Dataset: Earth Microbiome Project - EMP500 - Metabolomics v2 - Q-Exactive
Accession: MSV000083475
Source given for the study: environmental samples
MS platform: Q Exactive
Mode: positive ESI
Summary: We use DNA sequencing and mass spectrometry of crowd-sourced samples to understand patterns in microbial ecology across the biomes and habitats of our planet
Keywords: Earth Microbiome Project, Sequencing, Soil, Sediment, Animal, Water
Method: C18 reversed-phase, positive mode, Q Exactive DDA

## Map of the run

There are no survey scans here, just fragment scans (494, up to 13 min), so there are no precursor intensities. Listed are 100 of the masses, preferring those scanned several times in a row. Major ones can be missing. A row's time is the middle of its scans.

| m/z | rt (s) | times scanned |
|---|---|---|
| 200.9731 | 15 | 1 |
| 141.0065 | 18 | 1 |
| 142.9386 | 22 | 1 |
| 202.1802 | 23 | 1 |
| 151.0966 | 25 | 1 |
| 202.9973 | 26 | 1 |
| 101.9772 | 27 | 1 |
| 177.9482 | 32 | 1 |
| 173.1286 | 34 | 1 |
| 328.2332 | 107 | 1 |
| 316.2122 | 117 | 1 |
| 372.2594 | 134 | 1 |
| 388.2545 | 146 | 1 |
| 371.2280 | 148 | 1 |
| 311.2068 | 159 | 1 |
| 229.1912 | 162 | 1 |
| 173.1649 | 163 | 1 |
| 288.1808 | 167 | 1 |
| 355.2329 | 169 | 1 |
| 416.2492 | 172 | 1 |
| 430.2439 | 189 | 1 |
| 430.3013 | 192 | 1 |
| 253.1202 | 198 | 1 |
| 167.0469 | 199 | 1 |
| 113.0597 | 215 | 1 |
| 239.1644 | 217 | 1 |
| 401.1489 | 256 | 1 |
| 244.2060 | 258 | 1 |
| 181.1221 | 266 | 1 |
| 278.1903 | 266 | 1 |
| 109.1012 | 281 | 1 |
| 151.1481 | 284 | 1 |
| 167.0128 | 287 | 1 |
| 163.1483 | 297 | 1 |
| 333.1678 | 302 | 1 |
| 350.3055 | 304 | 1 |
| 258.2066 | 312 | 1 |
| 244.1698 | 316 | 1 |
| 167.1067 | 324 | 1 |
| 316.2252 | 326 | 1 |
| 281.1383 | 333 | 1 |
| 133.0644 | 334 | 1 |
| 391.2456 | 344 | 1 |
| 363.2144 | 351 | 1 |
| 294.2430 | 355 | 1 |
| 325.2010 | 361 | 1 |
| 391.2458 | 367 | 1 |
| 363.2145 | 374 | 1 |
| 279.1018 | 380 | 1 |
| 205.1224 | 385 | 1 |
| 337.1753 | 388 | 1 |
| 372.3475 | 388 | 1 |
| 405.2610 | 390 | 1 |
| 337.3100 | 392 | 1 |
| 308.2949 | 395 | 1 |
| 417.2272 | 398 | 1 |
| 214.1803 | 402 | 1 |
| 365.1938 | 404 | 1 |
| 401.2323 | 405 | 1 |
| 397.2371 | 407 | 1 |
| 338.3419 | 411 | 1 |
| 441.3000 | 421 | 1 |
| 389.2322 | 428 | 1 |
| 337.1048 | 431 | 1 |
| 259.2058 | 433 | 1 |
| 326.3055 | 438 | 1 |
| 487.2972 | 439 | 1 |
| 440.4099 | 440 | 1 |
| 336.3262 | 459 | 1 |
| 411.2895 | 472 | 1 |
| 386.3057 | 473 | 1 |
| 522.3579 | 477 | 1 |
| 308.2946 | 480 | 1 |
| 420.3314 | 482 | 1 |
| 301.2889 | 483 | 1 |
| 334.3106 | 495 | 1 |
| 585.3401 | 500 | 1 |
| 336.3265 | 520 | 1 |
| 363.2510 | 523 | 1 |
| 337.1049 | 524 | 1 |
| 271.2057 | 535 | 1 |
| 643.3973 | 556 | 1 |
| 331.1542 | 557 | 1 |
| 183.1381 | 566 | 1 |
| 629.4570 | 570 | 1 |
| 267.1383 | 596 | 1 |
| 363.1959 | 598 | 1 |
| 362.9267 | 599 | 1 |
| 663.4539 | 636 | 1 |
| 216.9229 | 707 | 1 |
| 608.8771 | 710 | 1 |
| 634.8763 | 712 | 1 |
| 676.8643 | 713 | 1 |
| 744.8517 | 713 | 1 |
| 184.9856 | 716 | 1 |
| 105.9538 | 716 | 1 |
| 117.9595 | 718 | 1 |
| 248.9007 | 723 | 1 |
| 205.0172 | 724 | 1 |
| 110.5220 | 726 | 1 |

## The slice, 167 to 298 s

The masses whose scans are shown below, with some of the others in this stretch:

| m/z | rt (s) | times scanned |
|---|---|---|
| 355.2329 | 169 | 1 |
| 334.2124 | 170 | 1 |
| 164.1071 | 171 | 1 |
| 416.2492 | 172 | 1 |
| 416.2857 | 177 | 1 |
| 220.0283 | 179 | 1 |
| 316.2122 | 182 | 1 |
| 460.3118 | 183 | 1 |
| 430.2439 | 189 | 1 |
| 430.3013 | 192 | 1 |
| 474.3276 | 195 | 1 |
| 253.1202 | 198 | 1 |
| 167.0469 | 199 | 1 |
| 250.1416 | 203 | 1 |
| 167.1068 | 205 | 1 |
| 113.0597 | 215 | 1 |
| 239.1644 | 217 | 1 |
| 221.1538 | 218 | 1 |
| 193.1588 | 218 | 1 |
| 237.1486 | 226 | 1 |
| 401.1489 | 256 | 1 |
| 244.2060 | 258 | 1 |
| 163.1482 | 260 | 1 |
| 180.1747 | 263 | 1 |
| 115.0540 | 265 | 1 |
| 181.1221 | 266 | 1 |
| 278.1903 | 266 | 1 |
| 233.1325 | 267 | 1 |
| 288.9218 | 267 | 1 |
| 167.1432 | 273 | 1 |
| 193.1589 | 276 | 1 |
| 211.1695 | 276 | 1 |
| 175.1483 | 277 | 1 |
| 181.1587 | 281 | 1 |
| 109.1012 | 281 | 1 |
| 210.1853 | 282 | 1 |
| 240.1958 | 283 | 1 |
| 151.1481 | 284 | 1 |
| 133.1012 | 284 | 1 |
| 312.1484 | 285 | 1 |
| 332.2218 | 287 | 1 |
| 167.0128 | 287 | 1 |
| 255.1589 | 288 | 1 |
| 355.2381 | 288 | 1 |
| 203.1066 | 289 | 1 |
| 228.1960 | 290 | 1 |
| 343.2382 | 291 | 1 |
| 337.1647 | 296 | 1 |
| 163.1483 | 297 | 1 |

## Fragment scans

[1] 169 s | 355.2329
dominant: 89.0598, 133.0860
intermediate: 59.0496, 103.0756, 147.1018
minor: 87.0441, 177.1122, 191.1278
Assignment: C16H35O8+; most likely C16H34O8 as [M+H]+. No structure assigned. (p = 0.99). Likely class: Organooxygen compounds.
Chance of each structure for C16H34O8 [M+H]+: COCCOCCOCCOCCOCCOCCOCCOC, p=23%; COCCOCCOCCOCCOCCOCCOCCCO, p=5%; other, p=72%

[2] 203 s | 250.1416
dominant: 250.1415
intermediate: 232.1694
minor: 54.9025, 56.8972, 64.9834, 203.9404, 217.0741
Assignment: Tentative composition C12H21NNaO3+. This ion alone may not settle the call.

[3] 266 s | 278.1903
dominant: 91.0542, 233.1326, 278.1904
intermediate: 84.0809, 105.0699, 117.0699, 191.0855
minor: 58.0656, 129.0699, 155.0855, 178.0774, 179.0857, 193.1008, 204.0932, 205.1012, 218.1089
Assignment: Neutral formula C20H23N ([M+H]+); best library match Amitriptyline, SMILES CN(C)CCC=C1c2ccccc2CCc2ccccc21.

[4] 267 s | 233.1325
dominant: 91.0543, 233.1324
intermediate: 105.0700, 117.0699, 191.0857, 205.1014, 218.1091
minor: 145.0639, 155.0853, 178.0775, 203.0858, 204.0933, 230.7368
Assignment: Ion formula C18H17+; adduct and structure open. (p = 1.00)

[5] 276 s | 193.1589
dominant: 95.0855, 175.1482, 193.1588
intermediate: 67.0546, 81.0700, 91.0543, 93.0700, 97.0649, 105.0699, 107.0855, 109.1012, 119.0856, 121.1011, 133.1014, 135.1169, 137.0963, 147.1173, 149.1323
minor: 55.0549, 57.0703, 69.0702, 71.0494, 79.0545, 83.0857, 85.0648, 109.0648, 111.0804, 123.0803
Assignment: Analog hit: 12-Hydroxy lauric acid | O=C(O)CCCCCCCCCCCO | [M+H-2H2O]+ | delta +12.0000 | +C. Ion formula C13H21O+.

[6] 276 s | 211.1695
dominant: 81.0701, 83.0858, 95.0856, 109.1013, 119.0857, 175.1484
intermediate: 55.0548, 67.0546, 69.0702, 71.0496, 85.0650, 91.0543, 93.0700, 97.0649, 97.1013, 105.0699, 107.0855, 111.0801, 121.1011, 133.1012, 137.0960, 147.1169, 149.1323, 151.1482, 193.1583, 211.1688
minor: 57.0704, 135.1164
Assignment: Precursor loses H2O to 193.1583, 2 H2O to 175.1484, C2H4O2 to 151.1482. Probably FA 13:1;O, C13H24O3, as [M+H-H2O]+. (p = 0.74)

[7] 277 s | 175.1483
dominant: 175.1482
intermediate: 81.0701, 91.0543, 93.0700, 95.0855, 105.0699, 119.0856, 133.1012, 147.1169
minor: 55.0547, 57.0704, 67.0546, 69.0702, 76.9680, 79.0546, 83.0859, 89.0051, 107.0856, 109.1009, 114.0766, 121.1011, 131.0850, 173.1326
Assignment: Fragment formulas: 147.1169 C11H15+, 133.1012 C10H13+, 119.0856 C9H11+, 105.0699 C8H9+, 93.0700 C7H9+, 91.0543 C7H7+. Ion formula C13H19+; adduct and structure open. Possibly formed in the source. (p = 1.00)

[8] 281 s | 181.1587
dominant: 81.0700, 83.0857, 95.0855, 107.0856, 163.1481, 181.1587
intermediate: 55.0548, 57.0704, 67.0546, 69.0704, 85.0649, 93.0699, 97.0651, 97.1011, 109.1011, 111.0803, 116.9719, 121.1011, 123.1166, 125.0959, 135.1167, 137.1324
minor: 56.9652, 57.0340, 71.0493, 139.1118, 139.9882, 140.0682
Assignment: Ion formula C12H21O+; adduct and structure open. (p = 1.00)

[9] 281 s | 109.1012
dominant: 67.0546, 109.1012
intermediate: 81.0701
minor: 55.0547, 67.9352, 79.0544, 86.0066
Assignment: Ion formula C8H13+; adduct and structure open. (p = 1.00)

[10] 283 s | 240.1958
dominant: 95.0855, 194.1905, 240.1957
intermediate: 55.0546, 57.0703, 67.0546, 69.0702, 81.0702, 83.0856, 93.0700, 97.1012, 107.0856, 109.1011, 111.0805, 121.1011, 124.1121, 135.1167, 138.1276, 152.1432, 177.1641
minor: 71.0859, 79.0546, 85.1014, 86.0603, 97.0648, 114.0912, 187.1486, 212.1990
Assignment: Fragment formulas: 194.1905 C13H24N+, 121.1011 C9H13+, 95.0855 C7H11+. Ion formula C14H26NO2+; adduct and structure open. (p = 1.00).
Chance of each structure: 14-amino-14-oxotetradecanoic acid, NC(=O)CCCCCCCCCCCCC(=O)O as [M+H-H2O]+ (in silico), p=11%; azacyclopentadecane-2,15-dione, O=C1CCCCCCCCCCCCC(=O)N1 as [M+H]+, p=9%; 13-cyanotridecanoic acid, N#CCCCCCCCCCCCCC(=O)O as [M+H]+, p=5%; other, p=75%

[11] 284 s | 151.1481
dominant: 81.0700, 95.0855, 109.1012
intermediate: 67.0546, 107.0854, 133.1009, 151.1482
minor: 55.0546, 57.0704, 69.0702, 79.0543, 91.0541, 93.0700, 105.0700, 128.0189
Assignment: Fragments: 109.1012 C8H13+, 95.0855 C7H11+, 81.0700 C6H9+. Ion formula C11H19+; adduct and structure open. (p = 1.00)

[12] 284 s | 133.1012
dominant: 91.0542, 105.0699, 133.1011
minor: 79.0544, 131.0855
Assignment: Ion formula C10H13+; adduct and structure open. (p = 1.00)

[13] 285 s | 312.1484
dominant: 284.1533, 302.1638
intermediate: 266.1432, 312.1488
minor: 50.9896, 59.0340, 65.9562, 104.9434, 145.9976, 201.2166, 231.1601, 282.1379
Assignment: Probably not a sample metabolite as such: calcium adduct ion, CaC14H26NO4+. (p = 0.62)

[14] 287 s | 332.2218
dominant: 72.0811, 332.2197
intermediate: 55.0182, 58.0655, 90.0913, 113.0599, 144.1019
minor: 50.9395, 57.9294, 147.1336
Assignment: Candidate ion formulas, none certain: C20H30NO3+, score 0.89. The first would be C20H29NO3 as [M+H]+. Under C20H30NO3+: peaks explained: 113.0599 C6H9O2+, 72.0811 C4H10N+.

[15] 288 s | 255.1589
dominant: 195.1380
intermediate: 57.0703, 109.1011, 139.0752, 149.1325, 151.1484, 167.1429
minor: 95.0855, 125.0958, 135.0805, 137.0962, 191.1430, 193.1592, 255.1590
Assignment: C14H23O4+; most likely C14H22O4 as [M+H]+. No structure assigned. (p = 0.91)

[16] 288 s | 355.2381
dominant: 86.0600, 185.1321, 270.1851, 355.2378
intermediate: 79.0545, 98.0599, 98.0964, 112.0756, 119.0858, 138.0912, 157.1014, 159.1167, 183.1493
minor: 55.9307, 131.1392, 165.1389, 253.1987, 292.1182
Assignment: Tentative composition C22H31N2O2+. (p = 0.82)

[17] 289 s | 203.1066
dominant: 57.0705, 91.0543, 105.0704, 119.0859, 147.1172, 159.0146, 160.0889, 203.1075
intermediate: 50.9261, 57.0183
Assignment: Fragments: 147.1172 C11H15+, 119.0859 C9H11+, 105.0704 C8H9+. Tentative composition C13H15O2+. (p = 0.72).
Chance of each structure for C13H16O3 [M+H-H2O]+: 3-(4-tert-butylphenyl)-2-oxopropanoic acid, CC(C)(C)c1ccc(CC(=O)C(=O)O)cc1, p=17%; other, p=83%

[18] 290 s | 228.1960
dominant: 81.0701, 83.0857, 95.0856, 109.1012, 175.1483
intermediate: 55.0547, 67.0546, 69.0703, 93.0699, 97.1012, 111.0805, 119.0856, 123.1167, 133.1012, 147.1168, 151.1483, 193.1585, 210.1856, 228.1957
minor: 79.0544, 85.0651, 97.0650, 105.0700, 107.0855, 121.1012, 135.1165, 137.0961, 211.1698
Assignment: Assigned ions: 175.1483 C13H19+, 95.0856 C7H11+. Ion formula C13H26NO2+; adduct and structure open. (p = 1.00)

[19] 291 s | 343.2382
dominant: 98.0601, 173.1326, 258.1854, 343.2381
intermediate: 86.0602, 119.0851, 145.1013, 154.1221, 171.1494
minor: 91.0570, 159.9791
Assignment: Best formula C21H30N2O2 as [M+H]+; not identified further.

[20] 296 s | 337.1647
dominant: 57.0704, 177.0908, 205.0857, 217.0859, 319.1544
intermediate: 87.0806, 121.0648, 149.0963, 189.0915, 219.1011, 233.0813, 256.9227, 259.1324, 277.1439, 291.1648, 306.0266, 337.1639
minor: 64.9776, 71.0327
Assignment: Peaks explained: 319.1544 C18H23O5+, 177.0908 C11H13O2+, 57.0704 C4H9+. C18H25O6+; most likely C18H24O6 as [M+H]+. No structure assigned. (p = 0.86)

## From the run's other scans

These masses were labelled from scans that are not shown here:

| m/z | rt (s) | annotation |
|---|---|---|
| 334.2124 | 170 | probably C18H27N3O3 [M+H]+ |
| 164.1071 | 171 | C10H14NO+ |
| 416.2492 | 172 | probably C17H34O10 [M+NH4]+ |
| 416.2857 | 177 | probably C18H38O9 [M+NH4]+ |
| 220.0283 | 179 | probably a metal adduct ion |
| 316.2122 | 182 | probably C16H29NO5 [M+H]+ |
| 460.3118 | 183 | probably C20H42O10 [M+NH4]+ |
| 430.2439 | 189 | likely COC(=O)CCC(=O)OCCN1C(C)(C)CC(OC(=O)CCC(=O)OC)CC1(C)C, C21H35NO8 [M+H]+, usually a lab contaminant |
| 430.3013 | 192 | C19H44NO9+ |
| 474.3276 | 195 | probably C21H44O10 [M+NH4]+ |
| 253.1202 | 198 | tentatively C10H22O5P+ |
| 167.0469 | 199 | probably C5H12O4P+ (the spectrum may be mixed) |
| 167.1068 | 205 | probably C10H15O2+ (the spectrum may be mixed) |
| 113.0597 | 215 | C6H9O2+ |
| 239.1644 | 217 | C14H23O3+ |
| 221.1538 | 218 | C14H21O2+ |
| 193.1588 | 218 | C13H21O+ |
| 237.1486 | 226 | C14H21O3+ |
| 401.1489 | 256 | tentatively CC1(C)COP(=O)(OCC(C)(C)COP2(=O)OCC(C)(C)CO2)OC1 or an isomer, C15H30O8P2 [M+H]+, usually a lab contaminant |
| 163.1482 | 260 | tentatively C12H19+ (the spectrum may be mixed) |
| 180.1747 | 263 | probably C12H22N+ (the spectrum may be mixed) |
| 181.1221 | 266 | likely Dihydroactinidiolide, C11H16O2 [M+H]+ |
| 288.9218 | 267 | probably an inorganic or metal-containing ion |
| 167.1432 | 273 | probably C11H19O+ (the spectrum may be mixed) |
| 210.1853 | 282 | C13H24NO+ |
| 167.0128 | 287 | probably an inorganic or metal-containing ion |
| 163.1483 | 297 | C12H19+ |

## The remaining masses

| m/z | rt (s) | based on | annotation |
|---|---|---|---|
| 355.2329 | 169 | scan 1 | probably C16H34O8 [M+H]+ |
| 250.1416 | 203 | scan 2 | tentatively C12H21NNaO3+ |
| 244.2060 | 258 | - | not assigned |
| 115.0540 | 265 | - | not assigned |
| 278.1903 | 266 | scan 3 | putatively Amitriptyline, C20H23N [M+H]+ |
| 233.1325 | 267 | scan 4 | C18H17+ |
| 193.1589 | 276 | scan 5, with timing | probably [M+H-2H2O]+ of the molecule that gives 211.1695 (likely FA 13:1;O) |
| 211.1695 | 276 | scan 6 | likely FA 13:1;O, C13H24O3 [M+H-H2O]+ |
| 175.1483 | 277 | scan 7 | C13H19+ |
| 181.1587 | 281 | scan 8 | C12H21O+ |
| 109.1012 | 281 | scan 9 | C8H13+ |
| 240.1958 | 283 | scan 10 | C14H26NO2+ |
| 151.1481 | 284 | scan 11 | C11H19+ |
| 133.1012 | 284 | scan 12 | C10H13+ |
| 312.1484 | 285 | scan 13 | probably a calcium adduct ion |
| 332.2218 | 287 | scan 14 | not assigned |
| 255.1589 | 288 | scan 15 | probably C14H22O4 [M+H]+ |
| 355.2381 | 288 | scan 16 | tentatively C22H31N2O2+ |
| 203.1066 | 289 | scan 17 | tentatively C13H15O2+ |
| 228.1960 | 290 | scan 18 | C13H26NO2+ |
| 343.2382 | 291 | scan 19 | probably C21H30N2O2 [M+H]+ |
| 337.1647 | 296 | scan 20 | probably C18H24O6 [M+H]+ |

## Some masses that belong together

- At 276 s, 2 masses probably come from one molecule, likely FA 13:1;O (C13H24O3): 211.1695 [M+H-H2O]+ and 193.1589 [M+H-2H2O]+.